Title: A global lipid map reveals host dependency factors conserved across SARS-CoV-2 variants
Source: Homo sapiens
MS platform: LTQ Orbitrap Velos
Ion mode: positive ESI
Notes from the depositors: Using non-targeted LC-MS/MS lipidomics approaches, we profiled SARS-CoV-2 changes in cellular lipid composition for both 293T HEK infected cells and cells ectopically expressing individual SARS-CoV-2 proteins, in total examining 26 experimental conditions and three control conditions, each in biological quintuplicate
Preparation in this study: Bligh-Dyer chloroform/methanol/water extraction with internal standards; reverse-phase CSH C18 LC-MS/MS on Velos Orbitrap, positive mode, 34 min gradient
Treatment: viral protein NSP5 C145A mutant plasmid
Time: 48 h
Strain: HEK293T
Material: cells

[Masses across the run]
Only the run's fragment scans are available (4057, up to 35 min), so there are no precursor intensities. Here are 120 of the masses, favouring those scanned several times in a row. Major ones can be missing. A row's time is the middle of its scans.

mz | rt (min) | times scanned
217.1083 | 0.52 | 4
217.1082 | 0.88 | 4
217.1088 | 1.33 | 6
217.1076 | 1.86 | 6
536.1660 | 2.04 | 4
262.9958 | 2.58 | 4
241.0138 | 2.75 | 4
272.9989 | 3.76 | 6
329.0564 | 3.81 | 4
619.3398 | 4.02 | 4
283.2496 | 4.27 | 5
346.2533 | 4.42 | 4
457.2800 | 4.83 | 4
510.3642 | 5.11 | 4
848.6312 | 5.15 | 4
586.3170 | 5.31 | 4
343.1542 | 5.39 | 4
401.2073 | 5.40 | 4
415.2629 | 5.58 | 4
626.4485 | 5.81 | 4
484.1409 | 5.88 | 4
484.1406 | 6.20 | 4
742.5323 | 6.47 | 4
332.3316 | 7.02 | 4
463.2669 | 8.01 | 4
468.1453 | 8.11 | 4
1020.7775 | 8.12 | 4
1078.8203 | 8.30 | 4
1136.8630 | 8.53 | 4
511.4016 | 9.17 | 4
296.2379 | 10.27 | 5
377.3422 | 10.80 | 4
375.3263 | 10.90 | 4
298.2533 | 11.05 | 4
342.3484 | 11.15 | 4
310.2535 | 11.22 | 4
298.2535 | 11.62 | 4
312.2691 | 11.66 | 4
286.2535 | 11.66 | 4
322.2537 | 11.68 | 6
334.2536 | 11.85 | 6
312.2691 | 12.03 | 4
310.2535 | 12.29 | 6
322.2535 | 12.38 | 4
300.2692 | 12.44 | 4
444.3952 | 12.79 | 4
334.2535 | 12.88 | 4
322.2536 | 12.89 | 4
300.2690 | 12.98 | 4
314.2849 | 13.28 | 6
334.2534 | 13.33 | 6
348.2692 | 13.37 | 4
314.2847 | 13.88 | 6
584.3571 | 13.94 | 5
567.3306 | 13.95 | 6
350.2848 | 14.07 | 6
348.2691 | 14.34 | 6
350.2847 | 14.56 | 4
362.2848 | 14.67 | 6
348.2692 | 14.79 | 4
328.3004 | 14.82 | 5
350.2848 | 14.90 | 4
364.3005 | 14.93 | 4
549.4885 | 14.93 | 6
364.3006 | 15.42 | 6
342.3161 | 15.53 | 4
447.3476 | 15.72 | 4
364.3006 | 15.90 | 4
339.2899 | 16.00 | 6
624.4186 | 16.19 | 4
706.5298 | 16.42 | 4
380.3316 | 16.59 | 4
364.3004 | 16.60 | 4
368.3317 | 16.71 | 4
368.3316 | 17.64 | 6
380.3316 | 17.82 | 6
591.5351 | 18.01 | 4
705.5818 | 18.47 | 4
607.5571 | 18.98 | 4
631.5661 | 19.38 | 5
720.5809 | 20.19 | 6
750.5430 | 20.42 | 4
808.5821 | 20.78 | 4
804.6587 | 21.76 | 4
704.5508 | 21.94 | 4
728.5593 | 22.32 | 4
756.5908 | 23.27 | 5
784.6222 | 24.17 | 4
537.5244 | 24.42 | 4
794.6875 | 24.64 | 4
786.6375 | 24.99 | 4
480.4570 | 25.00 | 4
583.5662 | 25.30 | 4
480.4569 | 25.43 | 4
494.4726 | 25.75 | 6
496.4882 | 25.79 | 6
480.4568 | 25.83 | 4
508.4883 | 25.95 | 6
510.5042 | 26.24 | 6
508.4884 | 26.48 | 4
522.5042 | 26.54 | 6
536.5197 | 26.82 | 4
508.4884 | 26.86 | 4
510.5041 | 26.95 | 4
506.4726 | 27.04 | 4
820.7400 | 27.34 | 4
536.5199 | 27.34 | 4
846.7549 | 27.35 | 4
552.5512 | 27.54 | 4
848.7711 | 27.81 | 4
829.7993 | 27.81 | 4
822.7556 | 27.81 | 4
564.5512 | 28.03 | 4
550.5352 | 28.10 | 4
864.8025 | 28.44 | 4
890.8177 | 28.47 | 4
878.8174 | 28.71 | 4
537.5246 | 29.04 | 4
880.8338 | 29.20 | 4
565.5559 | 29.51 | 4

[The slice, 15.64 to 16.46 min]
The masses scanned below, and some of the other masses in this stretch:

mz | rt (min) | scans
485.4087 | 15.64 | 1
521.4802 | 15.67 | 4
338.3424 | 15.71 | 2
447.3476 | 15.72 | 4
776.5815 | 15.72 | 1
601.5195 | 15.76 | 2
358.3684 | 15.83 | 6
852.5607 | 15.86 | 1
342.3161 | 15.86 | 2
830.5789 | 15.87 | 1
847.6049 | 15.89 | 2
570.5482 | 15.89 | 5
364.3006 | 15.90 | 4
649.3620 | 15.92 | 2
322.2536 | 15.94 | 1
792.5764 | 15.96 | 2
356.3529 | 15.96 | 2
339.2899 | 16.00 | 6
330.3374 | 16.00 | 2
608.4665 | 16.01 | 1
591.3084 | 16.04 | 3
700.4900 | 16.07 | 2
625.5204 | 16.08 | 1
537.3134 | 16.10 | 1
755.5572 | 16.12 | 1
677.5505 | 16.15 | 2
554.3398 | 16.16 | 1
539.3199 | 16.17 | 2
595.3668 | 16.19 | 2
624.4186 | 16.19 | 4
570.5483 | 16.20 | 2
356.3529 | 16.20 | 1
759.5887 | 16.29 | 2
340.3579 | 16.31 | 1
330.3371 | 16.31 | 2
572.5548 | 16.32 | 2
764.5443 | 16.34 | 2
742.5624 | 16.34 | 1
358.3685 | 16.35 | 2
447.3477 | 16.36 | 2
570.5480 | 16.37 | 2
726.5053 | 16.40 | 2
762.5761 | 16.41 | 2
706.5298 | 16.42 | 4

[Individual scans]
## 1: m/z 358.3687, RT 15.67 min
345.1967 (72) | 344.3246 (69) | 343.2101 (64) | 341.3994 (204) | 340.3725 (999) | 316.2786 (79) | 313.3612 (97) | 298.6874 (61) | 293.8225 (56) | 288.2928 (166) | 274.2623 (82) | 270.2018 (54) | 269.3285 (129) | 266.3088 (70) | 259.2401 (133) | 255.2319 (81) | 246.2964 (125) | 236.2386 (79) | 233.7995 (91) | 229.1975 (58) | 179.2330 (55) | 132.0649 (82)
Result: Best ion formula, uncertain: C22H48NO2+. Some main peaks are unassigned, so the spectrum may be mixed.

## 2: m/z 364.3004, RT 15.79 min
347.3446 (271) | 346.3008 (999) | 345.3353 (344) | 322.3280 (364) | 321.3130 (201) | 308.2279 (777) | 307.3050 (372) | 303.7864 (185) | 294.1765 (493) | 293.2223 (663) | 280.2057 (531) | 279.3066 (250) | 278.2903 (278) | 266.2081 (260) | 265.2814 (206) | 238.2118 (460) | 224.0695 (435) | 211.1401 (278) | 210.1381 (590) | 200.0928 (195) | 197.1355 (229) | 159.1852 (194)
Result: By mass alone: 159.1852 C9H23N2+.

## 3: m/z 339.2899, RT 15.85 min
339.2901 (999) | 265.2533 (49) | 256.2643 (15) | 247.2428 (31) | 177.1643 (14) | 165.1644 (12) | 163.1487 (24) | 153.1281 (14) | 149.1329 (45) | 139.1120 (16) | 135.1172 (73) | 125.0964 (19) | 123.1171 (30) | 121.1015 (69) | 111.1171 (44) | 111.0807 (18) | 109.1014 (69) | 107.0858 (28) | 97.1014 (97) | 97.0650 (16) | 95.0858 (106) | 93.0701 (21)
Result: Likely formula C21H40O4 ([M+H-H2O]+, ion C21H39O3+).
Annotated peaks:
  93.0701 C7H9+
  95.0858 C7H11+
  97.0650 C6H9O+
  97.1014 C7H13+
  107.0858 C8H11+
  109.1014 C8H13+
  111.0807 C7H11O+
  111.1171 C8H15+
  121.1015 C9H13+
  123.1171 C9H15+
  125.0964 C8H13O+
  135.1172 C10H15+
  139.1120 C9H15O+
  149.1329 C11H17+ loss of C10H22O3
  153.1281 C10H17O+ loss of C11H22O2
  163.1487 C12H19+ loss of C9H20O3
  165.1644 C12H21+ loss of C9H18O3
  177.1643 C13H21+ loss of C8H18O3
  247.2428 C18H31+ loss of C3H8O3
  265.2533 C18H33O+ loss of C3H6O2
  339.2901 precursor

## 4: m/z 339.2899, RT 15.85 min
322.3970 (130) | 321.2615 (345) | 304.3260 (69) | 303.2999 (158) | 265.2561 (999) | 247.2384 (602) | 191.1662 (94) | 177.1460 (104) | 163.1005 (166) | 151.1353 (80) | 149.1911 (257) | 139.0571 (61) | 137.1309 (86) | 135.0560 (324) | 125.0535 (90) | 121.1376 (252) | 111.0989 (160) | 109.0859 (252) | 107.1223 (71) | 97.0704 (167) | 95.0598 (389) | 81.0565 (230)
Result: Composition C21H39O3+; not identified further. This scan alone may not settle the call. Some main peaks are unassigned, so the spectrum may be mixed.

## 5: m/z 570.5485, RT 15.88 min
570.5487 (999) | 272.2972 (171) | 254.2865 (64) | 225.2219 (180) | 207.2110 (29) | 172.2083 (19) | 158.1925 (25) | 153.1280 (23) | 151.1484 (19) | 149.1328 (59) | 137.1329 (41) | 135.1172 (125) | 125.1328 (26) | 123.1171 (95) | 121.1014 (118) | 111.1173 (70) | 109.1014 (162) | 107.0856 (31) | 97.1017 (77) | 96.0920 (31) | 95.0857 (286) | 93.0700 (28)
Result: By mass alone: 153.1280 C10H17O+, 151.1484 C11H19+, 149.1328 C11H17+, 137.1329 C10H17+, 135.1172 C10H15+, 125.1328 C9H17+, 123.1171 C9H15+, 121.1014 C9H13+, 111.1173 C8H15+, 109.1014 C8H13+, 107.0856 C8H11+, 97.1017 C7H13+, 95.0857 C7H11+, 93.0700 C7H9+.

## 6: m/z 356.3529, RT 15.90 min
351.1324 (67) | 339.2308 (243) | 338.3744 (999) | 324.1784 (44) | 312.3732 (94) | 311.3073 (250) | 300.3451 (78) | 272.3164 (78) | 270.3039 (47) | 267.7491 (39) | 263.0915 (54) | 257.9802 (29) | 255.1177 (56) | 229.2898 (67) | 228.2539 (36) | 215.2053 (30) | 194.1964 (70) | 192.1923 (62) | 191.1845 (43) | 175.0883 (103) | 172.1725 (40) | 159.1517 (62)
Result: Best ion formula, uncertain: C22H46NO2+. Some main peaks are unassigned, so the spectrum may be mixed.

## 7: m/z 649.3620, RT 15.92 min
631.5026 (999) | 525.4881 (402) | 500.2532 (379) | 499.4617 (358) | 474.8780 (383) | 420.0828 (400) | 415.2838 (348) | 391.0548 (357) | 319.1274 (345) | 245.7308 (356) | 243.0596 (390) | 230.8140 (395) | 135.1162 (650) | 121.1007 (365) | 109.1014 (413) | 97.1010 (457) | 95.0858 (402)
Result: Best ion formula, uncertain: C32H57O11S+.

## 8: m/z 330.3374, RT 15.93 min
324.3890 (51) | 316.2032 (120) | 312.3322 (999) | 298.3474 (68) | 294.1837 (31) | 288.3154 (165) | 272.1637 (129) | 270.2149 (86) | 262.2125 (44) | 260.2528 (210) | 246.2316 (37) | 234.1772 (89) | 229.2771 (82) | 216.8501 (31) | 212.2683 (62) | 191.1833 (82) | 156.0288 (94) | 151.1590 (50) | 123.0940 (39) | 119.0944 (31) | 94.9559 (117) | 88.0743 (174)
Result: Best ion formula, uncertain: C20H44NO2+. Some main peaks are unassigned, so the spectrum may be mixed.

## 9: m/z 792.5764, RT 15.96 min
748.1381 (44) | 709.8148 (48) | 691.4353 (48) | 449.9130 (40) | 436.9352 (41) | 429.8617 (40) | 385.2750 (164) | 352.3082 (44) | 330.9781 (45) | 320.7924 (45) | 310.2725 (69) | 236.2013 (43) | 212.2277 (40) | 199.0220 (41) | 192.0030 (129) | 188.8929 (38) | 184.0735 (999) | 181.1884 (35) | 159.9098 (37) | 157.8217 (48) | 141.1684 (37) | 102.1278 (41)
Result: A weak lead: PC 34:1;O2, C42H82NO10P, [M+H]+.
Annotated peaks:
  102.1278 C6H16N+
  184.0735 C5H15NO4P+
  236.2013 C15H26NO+
  385.2750 C25H37O3+

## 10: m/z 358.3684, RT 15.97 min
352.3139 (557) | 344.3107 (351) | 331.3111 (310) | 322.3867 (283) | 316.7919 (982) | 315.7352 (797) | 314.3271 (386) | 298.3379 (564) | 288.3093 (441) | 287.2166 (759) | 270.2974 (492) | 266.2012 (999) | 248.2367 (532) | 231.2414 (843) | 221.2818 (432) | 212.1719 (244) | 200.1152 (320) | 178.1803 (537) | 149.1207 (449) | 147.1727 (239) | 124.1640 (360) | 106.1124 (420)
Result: Best ion formula, uncertain: C22H48NO2+. Some main peaks are unassigned, so the spectrum may be mixed.

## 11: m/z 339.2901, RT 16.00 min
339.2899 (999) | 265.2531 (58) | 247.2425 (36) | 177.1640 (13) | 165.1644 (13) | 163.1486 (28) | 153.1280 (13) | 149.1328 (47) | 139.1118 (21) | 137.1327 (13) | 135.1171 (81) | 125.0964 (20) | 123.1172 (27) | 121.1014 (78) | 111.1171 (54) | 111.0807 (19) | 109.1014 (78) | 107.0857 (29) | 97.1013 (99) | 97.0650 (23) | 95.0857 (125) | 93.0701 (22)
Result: Likely formula C21H40O4 ([M+H-H2O]+, ion C21H39O3+).
Annotated peaks:
  93.0701 C7H9+
  95.0857 C7H11+
  97.0650 C6H9O+
  97.1013 C7H13+
  107.0857 C8H11+
  109.1014 C8H13+
  111.0807 C7H11O+
  111.1171 C8H15+
  121.1014 C9H13+
  123.1172 C9H15+
  125.0964 C8H13O+
  135.1171 C10H15+
  137.1327 C10H17+
  139.1118 C9H15O+
  149.1328 C11H17+ loss of C10H22O3
  153.1280 C10H17O+ loss of C11H22O2
  163.1486 C12H19+ loss of C9H20O3
  165.1644 C12H21+ loss of C9H18O3
  177.1640 C13H21+ loss of C8H18O3
  247.2425 C18H31+ loss of C3H8O3
  265.2531 C18H33O+ loss of C3H6O2
  339.2899 precursor

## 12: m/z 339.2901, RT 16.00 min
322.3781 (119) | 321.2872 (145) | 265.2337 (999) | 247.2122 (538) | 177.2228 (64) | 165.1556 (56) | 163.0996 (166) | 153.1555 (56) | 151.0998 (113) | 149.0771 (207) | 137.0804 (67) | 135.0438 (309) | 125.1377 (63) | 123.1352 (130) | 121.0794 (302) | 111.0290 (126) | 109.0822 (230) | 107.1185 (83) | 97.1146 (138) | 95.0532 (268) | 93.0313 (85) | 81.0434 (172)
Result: Best ion formula, uncertain: C21H39O3+. This scan alone may not settle the call. Some main peaks are unassigned, so the spectrum may be mixed.

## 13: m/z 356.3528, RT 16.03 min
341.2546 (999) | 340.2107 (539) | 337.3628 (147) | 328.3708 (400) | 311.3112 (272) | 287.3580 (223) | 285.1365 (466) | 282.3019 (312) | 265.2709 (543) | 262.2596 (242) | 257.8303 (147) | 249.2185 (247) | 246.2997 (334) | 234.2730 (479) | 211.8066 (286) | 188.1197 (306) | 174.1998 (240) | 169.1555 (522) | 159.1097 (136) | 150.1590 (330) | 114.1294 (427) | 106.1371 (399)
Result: Best ion formula, uncertain: C22H46NO2+. Some main peaks are unassigned, so the spectrum may be mixed.

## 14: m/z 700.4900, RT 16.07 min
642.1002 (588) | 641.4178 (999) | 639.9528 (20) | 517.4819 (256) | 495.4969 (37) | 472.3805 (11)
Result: Best ion formula, uncertain: C36H72NNaO8P+. Likely class: Glycerophospholipids. This scan alone may not settle the call.
Annotated peaks:
  517.4819 C31H65O5+ loss of C5H7NNaO3P
  641.4178 C33H63NaO8P+ loss of C3H9N

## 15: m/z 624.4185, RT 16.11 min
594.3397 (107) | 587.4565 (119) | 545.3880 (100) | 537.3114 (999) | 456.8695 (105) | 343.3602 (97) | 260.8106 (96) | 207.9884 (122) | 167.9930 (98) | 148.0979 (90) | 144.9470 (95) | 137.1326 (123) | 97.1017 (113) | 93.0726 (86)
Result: By mass alone: 137.1326 C10H17+, 97.1017 C7H13+.

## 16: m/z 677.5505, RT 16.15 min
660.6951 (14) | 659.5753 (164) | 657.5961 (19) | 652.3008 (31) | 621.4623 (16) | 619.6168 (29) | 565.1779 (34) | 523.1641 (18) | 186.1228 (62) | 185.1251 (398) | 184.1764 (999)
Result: Best ion formula, uncertain: C45H73O4+. This scan alone may not settle the call. Some main peaks are unassigned, so the spectrum may be mixed.

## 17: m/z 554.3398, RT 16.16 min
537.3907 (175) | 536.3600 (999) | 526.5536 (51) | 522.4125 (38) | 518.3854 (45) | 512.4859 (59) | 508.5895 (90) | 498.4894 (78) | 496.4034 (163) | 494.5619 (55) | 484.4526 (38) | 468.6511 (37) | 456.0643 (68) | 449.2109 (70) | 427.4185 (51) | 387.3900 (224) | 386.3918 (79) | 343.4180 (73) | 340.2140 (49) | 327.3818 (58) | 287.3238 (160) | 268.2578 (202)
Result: Best ion formula, uncertain: C33H49NO4P+. This ion alone may not settle the call. Some main peaks are unassigned, so the spectrum may be mixed.

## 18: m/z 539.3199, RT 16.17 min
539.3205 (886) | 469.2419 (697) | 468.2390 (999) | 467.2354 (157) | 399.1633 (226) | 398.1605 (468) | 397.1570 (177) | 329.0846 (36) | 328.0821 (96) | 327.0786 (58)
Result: Best ion formula, uncertain: C33H46O4P+. The selected precursor is its M+2 isotope peak.

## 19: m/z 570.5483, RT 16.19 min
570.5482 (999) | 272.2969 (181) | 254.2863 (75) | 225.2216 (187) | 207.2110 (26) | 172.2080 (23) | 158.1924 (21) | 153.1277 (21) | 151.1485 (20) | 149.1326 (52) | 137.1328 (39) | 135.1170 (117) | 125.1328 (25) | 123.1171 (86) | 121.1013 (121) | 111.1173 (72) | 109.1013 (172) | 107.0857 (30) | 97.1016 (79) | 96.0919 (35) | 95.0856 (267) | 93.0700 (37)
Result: By mass alone: 153.1277 C10H17O+, 151.1485 C11H19+, 149.1326 C11H17+, 137.1328 C10H17+, 135.1170 C10H15+, 125.1328 C9H17+, 123.1171 C9H15+, 121.1013 C9H13+, 111.1173 C8H15+, 109.1013 C8H13+, 107.0857 C8H11+, 97.1016 C7H13+, 95.0856 C7H11+, 93.0700 C7H9+.

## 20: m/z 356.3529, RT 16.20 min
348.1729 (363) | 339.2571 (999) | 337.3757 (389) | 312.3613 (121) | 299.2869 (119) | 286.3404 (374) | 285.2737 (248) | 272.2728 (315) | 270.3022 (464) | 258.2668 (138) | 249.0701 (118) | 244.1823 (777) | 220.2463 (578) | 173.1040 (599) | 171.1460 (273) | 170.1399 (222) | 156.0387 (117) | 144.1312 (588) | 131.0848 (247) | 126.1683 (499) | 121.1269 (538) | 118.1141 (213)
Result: Best ion formula, uncertain: C22H46NO2+. Some main peaks are unassigned, so the spectrum may be mixed.

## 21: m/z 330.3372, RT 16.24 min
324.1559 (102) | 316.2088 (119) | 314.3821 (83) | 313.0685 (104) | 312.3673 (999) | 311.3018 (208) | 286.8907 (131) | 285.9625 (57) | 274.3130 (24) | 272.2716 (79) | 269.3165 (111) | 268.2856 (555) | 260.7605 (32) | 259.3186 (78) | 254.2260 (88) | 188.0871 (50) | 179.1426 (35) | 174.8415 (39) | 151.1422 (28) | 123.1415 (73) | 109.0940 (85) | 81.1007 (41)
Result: Best ion formula, uncertain: C20H44NO2+. Some main peaks are unassigned, so the spectrum may be mixed.

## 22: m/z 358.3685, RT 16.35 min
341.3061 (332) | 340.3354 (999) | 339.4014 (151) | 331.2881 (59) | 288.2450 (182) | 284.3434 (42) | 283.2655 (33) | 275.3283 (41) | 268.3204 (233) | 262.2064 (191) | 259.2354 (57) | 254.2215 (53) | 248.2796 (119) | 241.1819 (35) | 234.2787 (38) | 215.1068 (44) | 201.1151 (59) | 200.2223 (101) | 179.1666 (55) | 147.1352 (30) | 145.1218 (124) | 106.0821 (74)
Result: Composition C22H48NO2+; not identified further.

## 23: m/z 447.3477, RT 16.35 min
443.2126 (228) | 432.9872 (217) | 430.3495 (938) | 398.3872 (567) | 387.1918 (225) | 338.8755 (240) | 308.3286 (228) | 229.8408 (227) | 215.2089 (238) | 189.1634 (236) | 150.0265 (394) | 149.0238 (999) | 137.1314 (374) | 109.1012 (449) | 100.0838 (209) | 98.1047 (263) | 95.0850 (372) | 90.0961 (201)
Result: Likely formula C28H46O4 ([M+H]+, ion C28H47O4+).

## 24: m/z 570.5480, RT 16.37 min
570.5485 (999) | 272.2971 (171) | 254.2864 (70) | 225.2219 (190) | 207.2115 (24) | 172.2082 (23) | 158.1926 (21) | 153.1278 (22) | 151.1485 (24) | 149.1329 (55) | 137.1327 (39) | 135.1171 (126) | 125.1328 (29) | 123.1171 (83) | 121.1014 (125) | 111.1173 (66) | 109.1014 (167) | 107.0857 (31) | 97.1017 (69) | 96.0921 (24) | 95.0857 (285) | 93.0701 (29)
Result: By mass alone: 153.1278 C10H17O+, 151.1485 C11H19+, 149.1329 C11H17+, 137.1327 C10H17+, 135.1171 C10H15+, 125.1328 C9H17+, 123.1171 C9H15+, 121.1014 C9H13+, 111.1173 C8H15+, 109.1014 C8H13+, 107.0857 C8H11+, 97.1017 C7H13+, 95.0857 C7H11+, 93.0701 C7H9+.

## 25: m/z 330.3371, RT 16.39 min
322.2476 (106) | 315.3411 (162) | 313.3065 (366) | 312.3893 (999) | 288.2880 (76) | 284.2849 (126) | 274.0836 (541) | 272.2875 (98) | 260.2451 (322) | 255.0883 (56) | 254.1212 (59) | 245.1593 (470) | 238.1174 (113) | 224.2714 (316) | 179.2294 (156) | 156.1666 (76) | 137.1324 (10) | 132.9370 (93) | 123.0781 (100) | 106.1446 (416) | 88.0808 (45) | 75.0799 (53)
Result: Composition C20H44NO2+; not identified further. Some main peaks are unassigned, so the spectrum may be mixed.

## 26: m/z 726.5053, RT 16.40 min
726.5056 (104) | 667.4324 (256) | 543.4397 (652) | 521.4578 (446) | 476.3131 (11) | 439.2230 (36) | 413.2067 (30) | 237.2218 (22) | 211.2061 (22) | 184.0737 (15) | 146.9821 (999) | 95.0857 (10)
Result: Likely formula C38H74NO8P ([M+Na]+, ion C38H74NNaO8P+). Likely class: Glycerophospholipids.
Annotated peaks:
  146.9821 C2H5NaO4P+
  521.4578 C33H61O4+
  667.4324 C35H65NaO8P+ loss of C3H9N
  726.5056 precursor

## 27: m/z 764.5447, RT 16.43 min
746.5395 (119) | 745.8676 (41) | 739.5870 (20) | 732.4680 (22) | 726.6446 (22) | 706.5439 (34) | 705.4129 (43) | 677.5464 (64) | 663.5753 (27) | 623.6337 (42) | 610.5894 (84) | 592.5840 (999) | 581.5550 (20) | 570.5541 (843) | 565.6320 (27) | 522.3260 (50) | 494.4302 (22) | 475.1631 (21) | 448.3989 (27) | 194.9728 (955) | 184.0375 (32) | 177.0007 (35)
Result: Best ion formula, uncertain: C40H79NO10P+.

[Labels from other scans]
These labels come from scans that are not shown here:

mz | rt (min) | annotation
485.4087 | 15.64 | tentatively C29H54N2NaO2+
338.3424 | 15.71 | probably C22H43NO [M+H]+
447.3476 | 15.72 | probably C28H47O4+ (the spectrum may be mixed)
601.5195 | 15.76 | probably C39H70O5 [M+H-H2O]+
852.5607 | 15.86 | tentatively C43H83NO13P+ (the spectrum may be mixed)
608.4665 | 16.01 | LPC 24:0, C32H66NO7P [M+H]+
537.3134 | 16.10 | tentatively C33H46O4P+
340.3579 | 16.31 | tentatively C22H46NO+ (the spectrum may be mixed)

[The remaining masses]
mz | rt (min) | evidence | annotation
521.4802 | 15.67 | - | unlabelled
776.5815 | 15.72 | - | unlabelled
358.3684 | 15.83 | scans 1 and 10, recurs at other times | tentatively C22H48NO2+ (the spectrum may be mixed) (perhaps background, or a peak's tail)
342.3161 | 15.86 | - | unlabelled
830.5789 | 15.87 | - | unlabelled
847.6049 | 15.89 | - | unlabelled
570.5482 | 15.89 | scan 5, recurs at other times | unlabelled (perhaps background, or a peak's tail)
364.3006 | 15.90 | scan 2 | unlabelled
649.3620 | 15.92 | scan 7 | tentatively C32H57O11S+
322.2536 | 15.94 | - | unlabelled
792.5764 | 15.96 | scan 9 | tentatively PC 34:1;O2, C42H82NO10P [M+H]+
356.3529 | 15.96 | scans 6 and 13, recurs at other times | tentatively C22H46NO2+ (the spectrum may be mixed) (perhaps background, or a peak's tail)
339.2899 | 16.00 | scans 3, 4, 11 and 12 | probably C21H40O4 [M+H-H2O]+
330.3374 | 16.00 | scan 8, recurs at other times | tentatively C20H44NO2+ (the spectrum may be mixed) (perhaps background, or a peak's tail)
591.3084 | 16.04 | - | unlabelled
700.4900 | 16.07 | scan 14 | tentatively C36H72NNaO8P+
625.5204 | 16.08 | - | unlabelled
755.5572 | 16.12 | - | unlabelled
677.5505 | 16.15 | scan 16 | tentatively C45H73O4+ (the spectrum may be mixed)
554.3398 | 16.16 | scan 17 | tentatively C33H49NO4P+ (the spectrum may be mixed)
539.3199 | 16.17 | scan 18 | perhaps an isotope peak of C33H46O4P+
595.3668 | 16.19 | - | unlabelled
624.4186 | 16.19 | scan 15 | unlabelled
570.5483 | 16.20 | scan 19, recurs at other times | unlabelled (perhaps background, or a peak's tail)
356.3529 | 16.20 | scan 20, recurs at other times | tentatively C22H46NO2+ (the spectrum may be mixed) (perhaps background, or a peak's tail)
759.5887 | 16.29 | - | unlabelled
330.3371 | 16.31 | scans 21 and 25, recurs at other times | tentatively C20H44NO2+ (the spectrum may be mixed) (perhaps background, or a peak's tail)
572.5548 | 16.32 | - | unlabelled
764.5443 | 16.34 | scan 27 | tentatively C40H79NO10P+
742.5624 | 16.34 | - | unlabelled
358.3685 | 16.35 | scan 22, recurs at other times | probably C22H48NO2+ (perhaps background, or a peak's tail)
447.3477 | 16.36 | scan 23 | probably C28H46O4 [M+H]+
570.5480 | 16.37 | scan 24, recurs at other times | unlabelled (perhaps background, or a peak's tail)
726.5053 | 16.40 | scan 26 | probably C38H74NO8P [M+Na]+
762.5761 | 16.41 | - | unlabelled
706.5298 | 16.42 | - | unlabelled